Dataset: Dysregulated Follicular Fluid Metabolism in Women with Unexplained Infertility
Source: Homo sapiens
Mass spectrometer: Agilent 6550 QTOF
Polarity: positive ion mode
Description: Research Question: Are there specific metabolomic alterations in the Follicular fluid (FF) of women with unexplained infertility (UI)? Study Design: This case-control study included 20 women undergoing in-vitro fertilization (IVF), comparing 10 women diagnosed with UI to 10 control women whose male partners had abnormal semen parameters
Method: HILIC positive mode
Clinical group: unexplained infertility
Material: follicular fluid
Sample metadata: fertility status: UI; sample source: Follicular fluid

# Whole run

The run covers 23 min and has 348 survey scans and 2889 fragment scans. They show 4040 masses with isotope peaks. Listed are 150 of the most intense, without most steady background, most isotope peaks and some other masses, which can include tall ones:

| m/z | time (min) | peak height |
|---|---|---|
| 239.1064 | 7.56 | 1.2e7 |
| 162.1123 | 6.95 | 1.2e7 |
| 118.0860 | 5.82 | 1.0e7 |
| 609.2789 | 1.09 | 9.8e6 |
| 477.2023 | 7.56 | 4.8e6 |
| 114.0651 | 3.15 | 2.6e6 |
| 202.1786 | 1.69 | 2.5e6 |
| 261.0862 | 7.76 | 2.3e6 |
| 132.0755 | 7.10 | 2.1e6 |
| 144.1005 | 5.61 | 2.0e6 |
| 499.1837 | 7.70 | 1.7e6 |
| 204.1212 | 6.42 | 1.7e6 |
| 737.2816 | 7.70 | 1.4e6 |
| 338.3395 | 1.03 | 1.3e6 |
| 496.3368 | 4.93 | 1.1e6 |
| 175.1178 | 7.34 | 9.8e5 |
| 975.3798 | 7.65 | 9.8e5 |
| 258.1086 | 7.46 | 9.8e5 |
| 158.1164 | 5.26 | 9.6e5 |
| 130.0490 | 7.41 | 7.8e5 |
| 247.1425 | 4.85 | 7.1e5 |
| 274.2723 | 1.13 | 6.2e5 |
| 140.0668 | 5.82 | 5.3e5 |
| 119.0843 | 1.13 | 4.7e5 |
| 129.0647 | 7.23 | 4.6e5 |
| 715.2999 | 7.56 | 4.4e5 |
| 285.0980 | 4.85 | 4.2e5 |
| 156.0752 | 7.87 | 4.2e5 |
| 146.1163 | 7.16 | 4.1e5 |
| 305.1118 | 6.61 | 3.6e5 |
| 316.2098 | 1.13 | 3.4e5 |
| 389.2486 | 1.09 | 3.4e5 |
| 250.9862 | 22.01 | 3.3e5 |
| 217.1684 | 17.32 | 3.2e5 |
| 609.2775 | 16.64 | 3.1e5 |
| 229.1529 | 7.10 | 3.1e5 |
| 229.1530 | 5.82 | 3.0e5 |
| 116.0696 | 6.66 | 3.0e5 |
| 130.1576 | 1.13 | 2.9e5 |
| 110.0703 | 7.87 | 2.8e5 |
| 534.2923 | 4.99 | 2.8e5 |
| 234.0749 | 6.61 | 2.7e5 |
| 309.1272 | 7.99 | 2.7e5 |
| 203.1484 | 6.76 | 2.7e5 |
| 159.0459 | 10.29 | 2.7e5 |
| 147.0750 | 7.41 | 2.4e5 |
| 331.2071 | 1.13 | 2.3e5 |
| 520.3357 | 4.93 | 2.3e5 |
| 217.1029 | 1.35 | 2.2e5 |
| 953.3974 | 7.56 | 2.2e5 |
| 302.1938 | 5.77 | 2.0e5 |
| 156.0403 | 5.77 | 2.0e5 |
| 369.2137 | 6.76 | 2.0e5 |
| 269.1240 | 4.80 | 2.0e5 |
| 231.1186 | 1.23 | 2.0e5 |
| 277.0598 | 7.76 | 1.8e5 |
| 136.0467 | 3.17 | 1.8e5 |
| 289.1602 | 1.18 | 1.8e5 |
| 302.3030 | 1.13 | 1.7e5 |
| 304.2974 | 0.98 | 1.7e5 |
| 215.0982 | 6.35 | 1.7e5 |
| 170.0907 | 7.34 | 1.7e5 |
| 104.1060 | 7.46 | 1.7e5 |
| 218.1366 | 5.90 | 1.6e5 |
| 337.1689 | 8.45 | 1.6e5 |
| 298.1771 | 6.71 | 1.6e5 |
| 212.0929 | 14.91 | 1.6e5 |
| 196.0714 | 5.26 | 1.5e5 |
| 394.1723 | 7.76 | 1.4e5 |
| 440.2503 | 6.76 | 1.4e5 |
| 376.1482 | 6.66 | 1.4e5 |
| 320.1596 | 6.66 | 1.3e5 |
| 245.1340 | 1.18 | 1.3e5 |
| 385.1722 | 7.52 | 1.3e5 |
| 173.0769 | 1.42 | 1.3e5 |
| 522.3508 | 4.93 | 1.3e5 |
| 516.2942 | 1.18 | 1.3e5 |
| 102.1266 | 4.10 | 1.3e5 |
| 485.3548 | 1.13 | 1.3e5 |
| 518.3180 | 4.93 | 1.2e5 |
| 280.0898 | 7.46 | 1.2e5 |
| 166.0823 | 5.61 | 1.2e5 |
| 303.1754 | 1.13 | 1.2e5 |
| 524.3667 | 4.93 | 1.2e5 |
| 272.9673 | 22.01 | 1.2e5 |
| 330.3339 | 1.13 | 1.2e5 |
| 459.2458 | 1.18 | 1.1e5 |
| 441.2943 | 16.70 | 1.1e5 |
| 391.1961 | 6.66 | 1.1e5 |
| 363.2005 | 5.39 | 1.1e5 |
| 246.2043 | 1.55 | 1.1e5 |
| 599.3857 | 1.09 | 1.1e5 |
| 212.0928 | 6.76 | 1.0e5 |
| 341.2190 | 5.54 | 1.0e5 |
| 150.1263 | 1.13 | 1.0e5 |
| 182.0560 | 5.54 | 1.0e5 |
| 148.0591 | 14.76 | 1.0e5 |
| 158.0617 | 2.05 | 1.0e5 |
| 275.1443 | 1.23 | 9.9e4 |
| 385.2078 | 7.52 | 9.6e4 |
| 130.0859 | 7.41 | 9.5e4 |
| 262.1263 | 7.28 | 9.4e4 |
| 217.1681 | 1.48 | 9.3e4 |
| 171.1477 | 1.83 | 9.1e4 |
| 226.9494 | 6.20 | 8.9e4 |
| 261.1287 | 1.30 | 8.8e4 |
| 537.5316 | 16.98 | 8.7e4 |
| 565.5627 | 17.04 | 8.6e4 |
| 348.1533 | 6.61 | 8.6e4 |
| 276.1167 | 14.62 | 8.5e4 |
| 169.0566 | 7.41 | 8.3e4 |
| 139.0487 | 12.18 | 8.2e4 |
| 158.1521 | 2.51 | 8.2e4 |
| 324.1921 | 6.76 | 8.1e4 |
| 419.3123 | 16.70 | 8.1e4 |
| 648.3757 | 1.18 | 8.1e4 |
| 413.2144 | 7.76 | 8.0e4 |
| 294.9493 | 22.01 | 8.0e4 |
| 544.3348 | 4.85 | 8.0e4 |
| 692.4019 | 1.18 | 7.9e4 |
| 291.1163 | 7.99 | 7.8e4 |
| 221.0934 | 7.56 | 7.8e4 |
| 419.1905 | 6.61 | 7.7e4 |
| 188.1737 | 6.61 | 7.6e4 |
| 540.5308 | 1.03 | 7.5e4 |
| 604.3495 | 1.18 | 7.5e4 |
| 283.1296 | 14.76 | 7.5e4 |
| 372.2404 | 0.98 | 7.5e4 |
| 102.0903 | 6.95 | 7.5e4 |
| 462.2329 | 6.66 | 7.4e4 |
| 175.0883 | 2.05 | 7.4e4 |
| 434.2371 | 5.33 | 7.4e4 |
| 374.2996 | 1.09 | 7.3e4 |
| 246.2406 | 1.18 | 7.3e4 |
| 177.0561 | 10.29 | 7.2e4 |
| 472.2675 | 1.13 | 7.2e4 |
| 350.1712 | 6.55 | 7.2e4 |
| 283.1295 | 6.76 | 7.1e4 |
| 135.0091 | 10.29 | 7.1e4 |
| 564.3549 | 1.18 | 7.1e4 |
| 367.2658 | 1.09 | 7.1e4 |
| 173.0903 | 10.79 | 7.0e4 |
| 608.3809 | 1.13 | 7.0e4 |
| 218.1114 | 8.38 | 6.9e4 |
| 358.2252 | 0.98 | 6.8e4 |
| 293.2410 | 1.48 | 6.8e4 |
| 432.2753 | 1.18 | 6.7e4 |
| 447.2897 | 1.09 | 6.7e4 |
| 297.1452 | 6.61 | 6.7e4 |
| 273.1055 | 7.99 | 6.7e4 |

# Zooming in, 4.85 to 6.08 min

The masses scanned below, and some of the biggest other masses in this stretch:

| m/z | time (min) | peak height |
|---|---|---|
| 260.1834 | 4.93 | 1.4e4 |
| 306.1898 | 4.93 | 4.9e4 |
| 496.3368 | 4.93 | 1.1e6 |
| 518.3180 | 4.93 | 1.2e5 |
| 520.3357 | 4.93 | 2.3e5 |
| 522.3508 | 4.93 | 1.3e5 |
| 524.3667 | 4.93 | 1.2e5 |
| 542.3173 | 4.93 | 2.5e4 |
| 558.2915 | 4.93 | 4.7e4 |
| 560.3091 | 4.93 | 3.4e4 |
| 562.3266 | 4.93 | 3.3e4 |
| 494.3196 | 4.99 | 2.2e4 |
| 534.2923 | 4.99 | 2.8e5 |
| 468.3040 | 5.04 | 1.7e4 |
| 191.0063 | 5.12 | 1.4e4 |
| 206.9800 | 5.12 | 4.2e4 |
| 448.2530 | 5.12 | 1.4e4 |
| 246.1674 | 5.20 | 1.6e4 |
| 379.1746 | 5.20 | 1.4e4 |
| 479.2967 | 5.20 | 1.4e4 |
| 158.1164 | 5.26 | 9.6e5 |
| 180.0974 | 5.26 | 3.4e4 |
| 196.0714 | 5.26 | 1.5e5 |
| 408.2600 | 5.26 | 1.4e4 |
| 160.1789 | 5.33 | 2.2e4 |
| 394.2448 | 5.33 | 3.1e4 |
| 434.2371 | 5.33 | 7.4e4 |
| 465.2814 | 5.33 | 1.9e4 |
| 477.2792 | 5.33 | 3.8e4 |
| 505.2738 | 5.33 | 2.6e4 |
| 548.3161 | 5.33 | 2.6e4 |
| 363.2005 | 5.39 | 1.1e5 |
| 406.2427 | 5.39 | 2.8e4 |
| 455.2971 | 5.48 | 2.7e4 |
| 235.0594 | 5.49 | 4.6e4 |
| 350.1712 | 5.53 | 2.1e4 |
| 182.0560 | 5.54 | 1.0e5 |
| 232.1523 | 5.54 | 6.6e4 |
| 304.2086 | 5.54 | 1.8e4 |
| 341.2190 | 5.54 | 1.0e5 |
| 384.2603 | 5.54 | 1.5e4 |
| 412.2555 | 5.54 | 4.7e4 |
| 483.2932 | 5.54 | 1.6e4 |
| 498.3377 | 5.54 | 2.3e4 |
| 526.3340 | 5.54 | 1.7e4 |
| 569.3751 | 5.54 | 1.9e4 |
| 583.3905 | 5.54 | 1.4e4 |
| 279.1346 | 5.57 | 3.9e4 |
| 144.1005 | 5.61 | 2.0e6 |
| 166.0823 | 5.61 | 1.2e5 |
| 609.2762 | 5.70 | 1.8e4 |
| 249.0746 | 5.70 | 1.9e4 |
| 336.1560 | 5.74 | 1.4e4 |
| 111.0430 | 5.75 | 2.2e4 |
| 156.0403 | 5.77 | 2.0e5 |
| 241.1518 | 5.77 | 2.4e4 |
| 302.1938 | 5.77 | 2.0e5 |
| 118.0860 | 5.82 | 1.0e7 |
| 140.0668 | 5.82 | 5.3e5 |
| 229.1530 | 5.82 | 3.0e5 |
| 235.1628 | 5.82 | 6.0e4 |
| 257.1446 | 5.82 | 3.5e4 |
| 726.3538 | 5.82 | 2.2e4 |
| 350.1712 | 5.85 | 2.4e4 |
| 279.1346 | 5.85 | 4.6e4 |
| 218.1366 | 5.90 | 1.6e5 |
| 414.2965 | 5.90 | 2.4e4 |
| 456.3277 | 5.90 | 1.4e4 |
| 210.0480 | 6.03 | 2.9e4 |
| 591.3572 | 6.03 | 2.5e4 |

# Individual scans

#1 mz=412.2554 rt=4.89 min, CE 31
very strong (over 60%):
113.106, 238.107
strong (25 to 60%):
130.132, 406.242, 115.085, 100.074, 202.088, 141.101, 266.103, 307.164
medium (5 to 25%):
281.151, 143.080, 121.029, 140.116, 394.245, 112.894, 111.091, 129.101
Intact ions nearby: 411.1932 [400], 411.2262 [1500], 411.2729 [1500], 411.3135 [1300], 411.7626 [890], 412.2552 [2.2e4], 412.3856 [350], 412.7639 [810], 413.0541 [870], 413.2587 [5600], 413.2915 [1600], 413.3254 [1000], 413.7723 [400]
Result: Precursor loses H2O to 394.245. By mass alone: 143.080 C6H11N2O2+, 130.132 C6H16N3+, 115.085 C5H11N2O+, 113.106 C6H13N2+, 111.091 C6H11N2+. Ranked ion formulas (unconfirmed): C24H34N3O3+ 0.26.

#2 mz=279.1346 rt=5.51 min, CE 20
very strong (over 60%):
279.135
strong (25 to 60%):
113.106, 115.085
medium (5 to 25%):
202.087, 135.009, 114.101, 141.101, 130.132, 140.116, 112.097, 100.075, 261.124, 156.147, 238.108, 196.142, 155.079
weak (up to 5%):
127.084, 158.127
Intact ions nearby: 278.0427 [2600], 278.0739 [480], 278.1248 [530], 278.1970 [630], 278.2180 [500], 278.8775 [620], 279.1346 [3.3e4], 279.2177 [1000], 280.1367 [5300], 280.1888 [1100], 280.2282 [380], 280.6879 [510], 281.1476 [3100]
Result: Precursor loses H2O to 261.124. By mass alone: 140.116 C7H14N3+, 115.085 C5H11N2O+, 114.101 C5H12N3+, 113.106 C6H13N2+, 100.075 C5H10NO+.

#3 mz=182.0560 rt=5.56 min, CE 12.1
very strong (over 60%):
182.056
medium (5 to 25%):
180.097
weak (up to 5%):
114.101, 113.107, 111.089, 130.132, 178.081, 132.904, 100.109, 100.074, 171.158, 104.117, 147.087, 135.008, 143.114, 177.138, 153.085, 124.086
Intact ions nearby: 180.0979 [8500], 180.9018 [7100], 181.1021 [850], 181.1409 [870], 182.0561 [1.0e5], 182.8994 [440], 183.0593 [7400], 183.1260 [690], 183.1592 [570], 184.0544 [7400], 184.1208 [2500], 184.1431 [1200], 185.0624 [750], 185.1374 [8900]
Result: Tentative composition C7H13KNO2+. This ion alone may not settle the call.

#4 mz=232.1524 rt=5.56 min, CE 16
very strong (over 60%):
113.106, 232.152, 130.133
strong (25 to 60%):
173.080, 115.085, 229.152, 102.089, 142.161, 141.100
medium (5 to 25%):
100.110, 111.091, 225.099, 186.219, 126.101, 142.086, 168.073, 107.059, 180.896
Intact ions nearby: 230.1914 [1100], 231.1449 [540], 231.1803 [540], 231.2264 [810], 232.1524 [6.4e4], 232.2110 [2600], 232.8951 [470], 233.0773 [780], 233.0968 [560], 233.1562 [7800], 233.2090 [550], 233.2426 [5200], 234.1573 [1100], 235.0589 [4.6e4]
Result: Precursor loses C3H9N to 173.080. Tentative composition C11H22NO4+. A better scan would help confirm this.

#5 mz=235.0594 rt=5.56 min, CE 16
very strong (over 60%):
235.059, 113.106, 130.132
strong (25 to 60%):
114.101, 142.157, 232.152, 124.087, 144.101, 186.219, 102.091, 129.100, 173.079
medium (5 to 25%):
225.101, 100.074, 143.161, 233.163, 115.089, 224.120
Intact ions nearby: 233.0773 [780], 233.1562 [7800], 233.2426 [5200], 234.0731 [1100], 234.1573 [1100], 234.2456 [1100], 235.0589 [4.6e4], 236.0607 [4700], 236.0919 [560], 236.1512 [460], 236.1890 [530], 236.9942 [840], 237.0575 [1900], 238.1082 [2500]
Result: By mass alone: 114.101 C5H12N3+, 102.091 C5H12NO+.

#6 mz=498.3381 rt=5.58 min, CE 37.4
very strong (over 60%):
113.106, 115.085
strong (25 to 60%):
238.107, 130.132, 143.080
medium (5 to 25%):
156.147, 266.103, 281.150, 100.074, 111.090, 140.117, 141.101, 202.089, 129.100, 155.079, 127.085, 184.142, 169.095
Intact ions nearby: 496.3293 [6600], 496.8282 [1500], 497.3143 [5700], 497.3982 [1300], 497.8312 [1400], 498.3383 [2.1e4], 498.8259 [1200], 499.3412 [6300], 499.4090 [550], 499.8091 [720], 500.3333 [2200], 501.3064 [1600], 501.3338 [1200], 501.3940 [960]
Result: By mass alone: 156.147 C8H18N3+, 143.080 C6H11N2O2+, 130.132 C6H16N3+, 115.085 C5H11N2O+, 113.106 C6H13N2+.

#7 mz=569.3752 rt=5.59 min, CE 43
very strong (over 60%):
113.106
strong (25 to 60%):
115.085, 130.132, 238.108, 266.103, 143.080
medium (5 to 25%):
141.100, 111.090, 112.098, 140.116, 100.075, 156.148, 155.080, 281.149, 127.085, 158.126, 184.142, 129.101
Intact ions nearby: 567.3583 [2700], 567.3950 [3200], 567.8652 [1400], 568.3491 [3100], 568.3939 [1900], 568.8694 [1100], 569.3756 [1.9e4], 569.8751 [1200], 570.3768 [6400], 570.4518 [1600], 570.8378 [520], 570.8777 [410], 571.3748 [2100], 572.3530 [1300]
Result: By mass alone: 143.080 C6H11N2O2+, 130.132 C6H16N3+, 115.085 C5H11N2O+, 113.106 C6H13N2+, 111.090 C6H11N2+.

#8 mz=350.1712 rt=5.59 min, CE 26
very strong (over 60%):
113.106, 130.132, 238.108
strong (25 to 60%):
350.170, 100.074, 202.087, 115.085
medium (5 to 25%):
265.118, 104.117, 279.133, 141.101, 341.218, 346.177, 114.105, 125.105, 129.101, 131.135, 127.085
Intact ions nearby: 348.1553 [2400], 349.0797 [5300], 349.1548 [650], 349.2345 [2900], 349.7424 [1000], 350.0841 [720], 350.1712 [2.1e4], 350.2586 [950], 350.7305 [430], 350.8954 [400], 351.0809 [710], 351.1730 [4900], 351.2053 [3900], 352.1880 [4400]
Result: By mass alone: 130.132 C6H16N3+, 125.105 C7H13N2+, 115.085 C5H11N2O+, 113.106 C6H13N2+, 104.117 C4H14N3+.

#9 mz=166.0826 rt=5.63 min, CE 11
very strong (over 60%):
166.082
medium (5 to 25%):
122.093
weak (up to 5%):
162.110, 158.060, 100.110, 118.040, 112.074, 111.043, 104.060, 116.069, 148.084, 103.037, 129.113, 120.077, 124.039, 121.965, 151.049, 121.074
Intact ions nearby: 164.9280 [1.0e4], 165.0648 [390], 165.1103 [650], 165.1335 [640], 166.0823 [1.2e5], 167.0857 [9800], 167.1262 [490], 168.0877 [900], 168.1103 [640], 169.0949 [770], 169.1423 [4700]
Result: Appears at about the same time as scan 3, and the two masses fit one molecule, C7H13NO2, as [M+K]+ there and [M+Na]+ here. The ion is then C7H13NNaO2+.

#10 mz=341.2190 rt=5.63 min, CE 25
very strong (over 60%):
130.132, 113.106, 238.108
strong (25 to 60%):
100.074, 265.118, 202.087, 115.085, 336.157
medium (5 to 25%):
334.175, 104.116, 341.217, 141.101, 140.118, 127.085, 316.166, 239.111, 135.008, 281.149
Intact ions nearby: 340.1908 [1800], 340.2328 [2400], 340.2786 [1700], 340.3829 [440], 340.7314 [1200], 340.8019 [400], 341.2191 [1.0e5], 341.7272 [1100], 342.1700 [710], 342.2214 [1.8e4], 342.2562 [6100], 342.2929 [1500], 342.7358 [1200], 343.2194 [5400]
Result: By mass alone: 130.132 C6H16N3+, 113.106 C6H13N2+.

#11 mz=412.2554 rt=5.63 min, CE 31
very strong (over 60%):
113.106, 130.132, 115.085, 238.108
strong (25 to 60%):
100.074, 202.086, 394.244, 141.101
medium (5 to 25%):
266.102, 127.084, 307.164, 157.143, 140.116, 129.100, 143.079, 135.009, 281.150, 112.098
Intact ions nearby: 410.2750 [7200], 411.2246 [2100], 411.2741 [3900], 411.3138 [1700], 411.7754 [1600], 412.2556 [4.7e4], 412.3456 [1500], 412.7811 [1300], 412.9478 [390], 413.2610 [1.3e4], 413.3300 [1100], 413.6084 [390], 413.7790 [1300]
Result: Precursor loses H2O to 394.244. By mass alone: 157.143 C7H17N4+, 130.132 C6H16N3+, 115.085 C5H11N2O+, 113.106 C6H13N2+.

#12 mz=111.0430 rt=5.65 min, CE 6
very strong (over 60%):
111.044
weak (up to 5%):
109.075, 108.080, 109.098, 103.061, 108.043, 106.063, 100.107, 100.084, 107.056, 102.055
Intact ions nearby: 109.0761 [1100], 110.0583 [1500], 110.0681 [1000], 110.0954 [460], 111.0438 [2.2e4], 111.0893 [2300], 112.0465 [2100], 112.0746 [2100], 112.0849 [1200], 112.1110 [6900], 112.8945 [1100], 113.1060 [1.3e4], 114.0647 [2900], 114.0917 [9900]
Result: Tentative composition C6H7O2+. Possibly formed in the source.

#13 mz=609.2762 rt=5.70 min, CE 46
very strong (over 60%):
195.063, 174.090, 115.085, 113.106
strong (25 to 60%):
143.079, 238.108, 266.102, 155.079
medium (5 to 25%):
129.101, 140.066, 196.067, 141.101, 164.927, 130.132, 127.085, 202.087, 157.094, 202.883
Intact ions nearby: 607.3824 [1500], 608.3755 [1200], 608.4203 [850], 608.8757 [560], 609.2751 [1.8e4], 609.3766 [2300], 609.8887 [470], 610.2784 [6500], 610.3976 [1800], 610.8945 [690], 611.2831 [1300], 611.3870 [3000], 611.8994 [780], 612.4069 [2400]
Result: [M+H]+ of C33H40N2O9; best candidate, uncertain: Reserpine, COC(=O)C1C2CC3c4[nH]c5cc(OC)ccc5c4CCN3CC2CC(OC(=O)c2cc(OC)c(OC)c(OC)c2)C1OC. (p = 0.60).
Ranked candidates for C33H40N2O9 [M+H]+: Reserpine, COC(=O)C1C2CC3c4[nH]c5cc(OC)ccc5c4CCN3CC2CC(OC(=O)c2cc(OC)c(OC)c(OC)c2)C1OC 0.60 | Methoserpidine, COC(=O)C1C2CC3c4[nH]c5ccc(OC)cc5c4CCN3CC2CC(OC(=O)c2cc(OC)c(OC)c(OC)c2)C1OC 0.18 | something else 0.22

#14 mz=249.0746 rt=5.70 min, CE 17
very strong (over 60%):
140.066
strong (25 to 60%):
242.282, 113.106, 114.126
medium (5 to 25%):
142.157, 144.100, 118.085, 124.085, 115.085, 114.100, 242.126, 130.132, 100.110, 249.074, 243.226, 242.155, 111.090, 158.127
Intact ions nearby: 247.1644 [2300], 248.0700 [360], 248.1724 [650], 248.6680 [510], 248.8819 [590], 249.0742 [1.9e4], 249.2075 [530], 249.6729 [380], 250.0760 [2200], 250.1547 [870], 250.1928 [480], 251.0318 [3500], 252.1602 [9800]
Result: By mass alone: 124.085 C6H10N3+, 118.085 C5H12NO2+, 115.085 C5H11N2O+, 113.106 C6H13N2+.

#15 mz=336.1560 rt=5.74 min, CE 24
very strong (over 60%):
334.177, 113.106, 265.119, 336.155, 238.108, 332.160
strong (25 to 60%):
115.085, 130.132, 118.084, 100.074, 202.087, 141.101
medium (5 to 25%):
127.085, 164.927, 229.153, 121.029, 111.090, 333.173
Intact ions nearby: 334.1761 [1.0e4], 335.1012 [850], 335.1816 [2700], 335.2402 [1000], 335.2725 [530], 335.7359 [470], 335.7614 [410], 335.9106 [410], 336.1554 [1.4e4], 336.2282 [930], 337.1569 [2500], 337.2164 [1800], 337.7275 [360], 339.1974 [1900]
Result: By mass alone: 130.132 C6H16N3+, 118.084 C5H12NO2+, 115.085 C5H11N2O+, 113.106 C6H13N2+, 111.090 C6H11N2+.

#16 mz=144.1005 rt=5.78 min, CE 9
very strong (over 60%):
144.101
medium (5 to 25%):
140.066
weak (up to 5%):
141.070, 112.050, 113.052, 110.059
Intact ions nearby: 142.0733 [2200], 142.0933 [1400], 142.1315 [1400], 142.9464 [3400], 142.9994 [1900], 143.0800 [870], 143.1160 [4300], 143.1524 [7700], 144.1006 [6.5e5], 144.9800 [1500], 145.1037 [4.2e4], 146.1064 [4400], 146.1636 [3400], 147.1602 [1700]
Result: This mass peaks at the same time as that of scan 3, and the two masses fit one molecule, C7H13NO2, as [M+K]+ there and [M+H]+ here. So this ion is probably C7H14NO2+.

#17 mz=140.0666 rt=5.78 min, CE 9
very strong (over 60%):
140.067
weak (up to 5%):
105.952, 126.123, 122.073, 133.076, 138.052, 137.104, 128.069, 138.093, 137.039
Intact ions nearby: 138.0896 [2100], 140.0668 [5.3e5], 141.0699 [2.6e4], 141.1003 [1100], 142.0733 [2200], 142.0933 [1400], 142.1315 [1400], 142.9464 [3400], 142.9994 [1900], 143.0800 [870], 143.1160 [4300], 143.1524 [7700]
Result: Tentative composition C5H11NNaO2+. This ion alone may not settle the call.

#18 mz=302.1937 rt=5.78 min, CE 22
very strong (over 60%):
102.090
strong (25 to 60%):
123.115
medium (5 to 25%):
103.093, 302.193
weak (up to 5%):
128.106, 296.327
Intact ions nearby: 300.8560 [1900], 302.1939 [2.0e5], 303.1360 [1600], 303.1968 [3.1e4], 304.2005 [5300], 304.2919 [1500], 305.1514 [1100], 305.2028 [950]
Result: Fragment formulas: 128.106 C7H14NO+, 123.115 C9H15+, 102.090 C5H12NO+. Tentatively CC1(C)CC(OC(=O)CCC(=O)O)CC(C)(C)N1CCO or a related isomer (C15H27NO5, [M+H]+). (p = 0.52).
Ranked candidates for C15H27NO5 [M+H]+: CC1(C)CC(OC(=O)CCC(=O)O)CC(C)(C)N1CCO 0.38 | CC1(C)CC(O)CC(C)(C)N1CCOC(=O)CCC(=O)O 0.05 | CCON1C(C)(C)CC(OC(=O)CCC(=O)O)CC1(C)C 0.04 | CC(O)N1C(C)(C)CC(OC(=O)CCC(=O)O)CC1(C)C 0.03 | something else 0.50

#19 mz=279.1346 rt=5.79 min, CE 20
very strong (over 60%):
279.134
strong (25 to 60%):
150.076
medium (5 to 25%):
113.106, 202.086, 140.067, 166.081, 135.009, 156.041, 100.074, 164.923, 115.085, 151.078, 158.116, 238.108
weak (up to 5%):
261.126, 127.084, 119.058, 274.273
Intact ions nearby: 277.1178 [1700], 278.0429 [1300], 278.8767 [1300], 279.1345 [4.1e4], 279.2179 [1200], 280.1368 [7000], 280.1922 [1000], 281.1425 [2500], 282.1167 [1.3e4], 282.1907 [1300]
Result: By mass alone: 119.058 C7H7N2+, 115.085 C5H11N2O+, 113.106 C6H13N2+.

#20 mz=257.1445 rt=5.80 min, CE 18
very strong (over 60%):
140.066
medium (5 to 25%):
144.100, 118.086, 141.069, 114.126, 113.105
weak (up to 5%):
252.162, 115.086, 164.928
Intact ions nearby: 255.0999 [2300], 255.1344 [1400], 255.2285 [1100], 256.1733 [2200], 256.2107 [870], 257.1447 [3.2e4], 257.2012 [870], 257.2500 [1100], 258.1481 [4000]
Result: Elutes with scan 17, and the two masses fit one molecule, C5H11NO2, as [M+Na]+ there and [2M+Na]+ here. From this scan alone: By mass alone: 114.126 C7H16N+.

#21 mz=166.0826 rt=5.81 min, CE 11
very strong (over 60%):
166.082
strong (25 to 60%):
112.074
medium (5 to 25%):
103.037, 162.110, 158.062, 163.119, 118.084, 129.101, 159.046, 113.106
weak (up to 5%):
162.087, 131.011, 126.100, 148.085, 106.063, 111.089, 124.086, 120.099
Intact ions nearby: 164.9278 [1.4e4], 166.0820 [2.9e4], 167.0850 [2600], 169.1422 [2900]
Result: This mass peaks at the same time as that of scan 3, and together they fit one molecule, C7H13NO2, as [M+K]+ there and [M+Na]+ here. So this ion is probably C7H13NNaO2+.

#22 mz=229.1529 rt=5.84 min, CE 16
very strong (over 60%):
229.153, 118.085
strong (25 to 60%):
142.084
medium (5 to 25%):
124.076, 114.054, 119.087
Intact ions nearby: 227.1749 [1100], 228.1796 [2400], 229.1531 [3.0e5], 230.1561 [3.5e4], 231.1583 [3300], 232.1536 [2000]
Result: C11H21N2O3+; most likely C11H20N2O3 as [M+H]+. No structure assigned. A better scan would help confirm this. (p = 0.75)

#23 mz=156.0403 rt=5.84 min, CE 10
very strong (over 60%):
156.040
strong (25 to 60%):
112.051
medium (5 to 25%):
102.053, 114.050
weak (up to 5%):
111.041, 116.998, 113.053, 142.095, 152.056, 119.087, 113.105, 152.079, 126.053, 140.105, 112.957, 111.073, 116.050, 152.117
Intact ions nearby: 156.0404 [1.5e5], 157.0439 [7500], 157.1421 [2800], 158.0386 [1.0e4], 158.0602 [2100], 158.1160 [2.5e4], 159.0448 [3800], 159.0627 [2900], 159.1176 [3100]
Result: Appears at about the same time as scan 17, and together they fit one molecule, C5H11NO2, as [M+Na]+ there and [M+K]+ here. The ion is then C5H11KNO2+.

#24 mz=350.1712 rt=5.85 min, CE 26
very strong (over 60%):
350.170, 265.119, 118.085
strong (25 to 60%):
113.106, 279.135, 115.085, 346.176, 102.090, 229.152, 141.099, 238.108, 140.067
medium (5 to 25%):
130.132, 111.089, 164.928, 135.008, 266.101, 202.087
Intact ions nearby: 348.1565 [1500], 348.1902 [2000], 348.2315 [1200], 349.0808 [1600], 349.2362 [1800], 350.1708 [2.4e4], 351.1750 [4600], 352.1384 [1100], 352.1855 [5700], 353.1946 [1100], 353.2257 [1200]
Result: By mass alone: 130.132 C6H16N3+, 118.085 C5H12NO2+, 115.085 C5H11N2O+, 113.106 C6H13N2+. Ranked ion formulas (unconfirmed): C14H28N3O5S+ 0.09.

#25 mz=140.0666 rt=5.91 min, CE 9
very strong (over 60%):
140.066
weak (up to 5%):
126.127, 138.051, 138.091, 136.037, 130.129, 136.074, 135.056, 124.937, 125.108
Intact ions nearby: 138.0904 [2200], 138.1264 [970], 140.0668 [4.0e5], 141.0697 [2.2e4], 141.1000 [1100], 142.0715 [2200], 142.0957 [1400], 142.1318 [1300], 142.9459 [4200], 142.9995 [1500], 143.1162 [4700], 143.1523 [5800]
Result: Elutes with scan 23, and together they fit one molecule, C5H11NO2, as [M+K]+ there and [M+Na]+ here. The ion is then C5H11NNaO2+.

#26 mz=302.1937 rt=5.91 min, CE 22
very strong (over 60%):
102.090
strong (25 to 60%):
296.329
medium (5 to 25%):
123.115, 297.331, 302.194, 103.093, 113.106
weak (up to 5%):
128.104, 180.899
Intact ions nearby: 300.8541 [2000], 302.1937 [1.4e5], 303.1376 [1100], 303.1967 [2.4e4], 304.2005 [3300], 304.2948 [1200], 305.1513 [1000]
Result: Tentative composition C15H28NO5+. (p = 0.51)

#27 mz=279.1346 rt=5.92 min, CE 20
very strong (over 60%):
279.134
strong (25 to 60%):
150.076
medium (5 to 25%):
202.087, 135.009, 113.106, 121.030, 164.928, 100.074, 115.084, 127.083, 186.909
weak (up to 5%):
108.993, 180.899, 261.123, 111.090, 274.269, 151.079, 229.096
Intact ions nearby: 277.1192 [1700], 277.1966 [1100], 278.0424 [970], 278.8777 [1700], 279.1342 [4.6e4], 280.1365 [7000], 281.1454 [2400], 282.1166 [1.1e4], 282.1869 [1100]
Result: By mass alone: 113.106 C6H13N2+, 111.090 C6H11N2+.

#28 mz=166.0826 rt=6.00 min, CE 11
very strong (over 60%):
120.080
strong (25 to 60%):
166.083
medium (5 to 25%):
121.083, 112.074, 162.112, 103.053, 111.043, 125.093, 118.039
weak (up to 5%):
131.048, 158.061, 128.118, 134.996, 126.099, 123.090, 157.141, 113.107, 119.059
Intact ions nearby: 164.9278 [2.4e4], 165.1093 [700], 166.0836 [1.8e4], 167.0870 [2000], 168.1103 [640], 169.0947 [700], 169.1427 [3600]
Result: This mass peaks at the same time as that of scan 3, and together they fit one molecule, C7H13NO2, as [M+K]+ there and [M+Na]+ here. From this scan alone: Not annotated.

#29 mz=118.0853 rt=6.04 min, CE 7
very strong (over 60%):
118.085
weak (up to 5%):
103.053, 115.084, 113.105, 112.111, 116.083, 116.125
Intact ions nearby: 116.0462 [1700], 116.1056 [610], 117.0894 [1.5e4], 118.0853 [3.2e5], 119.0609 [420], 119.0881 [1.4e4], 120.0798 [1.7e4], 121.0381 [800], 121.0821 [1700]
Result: This mass peaks at the same time as that of scan 23, and the two masses fit one molecule, C5H11NO2, as [M+K]+ there and [M+H]+ here. That would make the ion C5H12NO2+.

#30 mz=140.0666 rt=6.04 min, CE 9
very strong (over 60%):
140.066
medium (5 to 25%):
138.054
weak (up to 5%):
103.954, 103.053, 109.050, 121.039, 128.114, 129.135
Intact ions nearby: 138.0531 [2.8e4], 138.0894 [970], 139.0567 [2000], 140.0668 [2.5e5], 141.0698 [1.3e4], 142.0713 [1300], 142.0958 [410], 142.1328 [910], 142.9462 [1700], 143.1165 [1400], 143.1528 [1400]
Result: This mass peaks at the same time as that of scan 23, and together they fit one molecule, C5H11NO2, as [M+K]+ there and [M+Na]+ here. The ion is then C5H11NNaO2+.

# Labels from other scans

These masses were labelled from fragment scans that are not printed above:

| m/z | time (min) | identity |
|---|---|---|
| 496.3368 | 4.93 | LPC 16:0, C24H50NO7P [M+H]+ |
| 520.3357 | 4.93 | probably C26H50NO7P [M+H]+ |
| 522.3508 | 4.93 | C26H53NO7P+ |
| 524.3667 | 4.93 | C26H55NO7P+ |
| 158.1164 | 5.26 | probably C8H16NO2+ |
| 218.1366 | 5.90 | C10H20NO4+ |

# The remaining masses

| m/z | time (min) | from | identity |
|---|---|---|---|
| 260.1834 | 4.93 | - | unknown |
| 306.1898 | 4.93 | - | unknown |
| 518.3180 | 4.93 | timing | probably [M+Na]+ of the molecule that gives 496.3368 (LPC 16:0) |
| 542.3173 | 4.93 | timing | probably [M+Na]+ of the molecule that gives 520.3357 (C26H50NO7P) |
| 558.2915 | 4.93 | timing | probably [M+K]+ of the molecule that gives 520.3357 (C26H50NO7P) |
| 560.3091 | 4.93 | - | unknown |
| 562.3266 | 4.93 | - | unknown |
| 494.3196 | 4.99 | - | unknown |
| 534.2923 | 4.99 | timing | probably [M+K]+ of the molecule that gives 496.3368 (LPC 16:0) |
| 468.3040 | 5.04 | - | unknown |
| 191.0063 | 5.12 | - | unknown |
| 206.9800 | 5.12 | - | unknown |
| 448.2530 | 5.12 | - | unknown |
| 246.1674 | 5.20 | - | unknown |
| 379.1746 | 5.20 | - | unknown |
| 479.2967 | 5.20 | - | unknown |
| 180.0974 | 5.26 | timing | probably [M+Na]+ of the molecule that gives 158.1164 (C8H15NO2) |
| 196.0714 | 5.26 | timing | probably [M+K]+ of the molecule that gives 158.1164 (C8H15NO2) |
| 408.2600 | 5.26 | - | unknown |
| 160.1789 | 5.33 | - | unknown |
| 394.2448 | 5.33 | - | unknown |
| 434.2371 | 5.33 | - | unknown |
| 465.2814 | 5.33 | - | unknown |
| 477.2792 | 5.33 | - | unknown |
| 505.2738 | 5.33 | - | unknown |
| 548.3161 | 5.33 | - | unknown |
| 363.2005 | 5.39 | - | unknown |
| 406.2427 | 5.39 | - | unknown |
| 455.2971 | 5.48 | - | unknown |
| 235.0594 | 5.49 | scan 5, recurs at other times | unknown (perhaps background, or a peak's tail) |
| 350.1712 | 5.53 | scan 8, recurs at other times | unknown (perhaps background, or a peak's tail) |
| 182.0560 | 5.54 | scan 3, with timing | probably [M+K]+ of the molecule that gives 144.1005 (C7H13NO2) |
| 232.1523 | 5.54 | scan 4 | tentatively C11H22NO4+ |
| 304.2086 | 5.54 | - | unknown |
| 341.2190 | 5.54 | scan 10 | unknown |
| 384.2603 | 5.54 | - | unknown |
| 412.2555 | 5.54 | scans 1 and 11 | unknown |
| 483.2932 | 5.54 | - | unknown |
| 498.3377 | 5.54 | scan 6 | unknown |
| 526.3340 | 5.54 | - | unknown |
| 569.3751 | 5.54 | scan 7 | unknown |
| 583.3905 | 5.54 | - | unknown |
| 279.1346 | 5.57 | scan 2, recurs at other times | unknown (perhaps background, or a peak's tail) |
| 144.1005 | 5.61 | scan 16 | probably C7H14NO2+, which with 166.0823 and 182.0560 fits [M+H]+ of C7H13NO2 |
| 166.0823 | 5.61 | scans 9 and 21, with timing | probably [M+Na]+ of the molecule that gives 144.1005 (C7H13NO2) |
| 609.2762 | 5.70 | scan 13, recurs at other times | tentatively Reserpine, C33H40N2O9 [M+H]+, often an added standard (perhaps background, or a peak's tail) |
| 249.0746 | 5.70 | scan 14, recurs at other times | unknown (perhaps background, or a peak's tail) |
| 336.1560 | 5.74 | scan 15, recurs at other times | unknown (perhaps background, or a peak's tail) |
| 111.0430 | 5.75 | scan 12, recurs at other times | tentatively C6H7O2+ (perhaps background, or a peak's tail) |
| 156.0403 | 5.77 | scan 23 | probably C5H11NO2 [M+K]+ |
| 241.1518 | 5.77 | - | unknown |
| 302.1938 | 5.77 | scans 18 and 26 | tentatively CC1(C)CC(OC(=O)CCC(=O)O)CC(C)(C)N1CCO or an isomer, C15H27NO5 [M+H]+, usually a lab contaminant |
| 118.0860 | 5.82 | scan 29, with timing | probably [M+H]+ of the molecule that gives 156.0403 (C5H11NO2) |
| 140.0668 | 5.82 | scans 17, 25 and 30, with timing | probably [M+Na]+ of the molecule that gives 156.0403 (C5H11NO2) |
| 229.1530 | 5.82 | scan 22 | probably C11H20N2O3 [M+H]+ |
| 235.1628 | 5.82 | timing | probably [2M+H]+ of the molecule that gives 156.0403 (C5H11NO2) |
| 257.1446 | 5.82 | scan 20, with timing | probably [2M+Na]+ of the molecule that gives 156.0403 (C5H11NO2) |
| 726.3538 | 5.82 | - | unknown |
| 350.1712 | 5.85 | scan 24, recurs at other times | unknown (perhaps background, or a peak's tail) |
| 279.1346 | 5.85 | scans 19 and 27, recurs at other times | unknown (perhaps background, or a peak's tail) |
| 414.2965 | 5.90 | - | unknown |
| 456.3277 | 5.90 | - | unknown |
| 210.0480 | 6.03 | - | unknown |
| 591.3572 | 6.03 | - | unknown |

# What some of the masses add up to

- At 4.93 min, 3 masses probably come from one molecule, LPC 16:0 (C24H50NO7P): 496.3368 [M+H]+, 518.3180 [M+Na]+ and 534.2923 [M+K]+.
- At 4.93 min, 3 masses probably come from one molecule, C26H50NO7P: 520.3357 [M+H]+, 542.3173 [M+Na]+ and 558.2915 [M+K]+.
- At 5.26 min, 3 masses probably come from one molecule, C8H15NO2: 158.1164 [M+H]+, 180.0974 [M+Na]+ and 196.0714 [M+K]+.
- At 5.61 min, 3 masses probably come from one molecule, C7H13NO2: 144.1005 [M+H]+, 166.0823 [M+Na]+ and 182.0560 [M+K]+.
- At 5.77 min, 5 masses probably come from one molecule, C5H11NO2: 156.0403 [M+K]+, 118.0860 [M+H]+, 140.0668 [M+Na]+, 235.1628 [2M+H]+ and 257.1446 [2M+Na]+.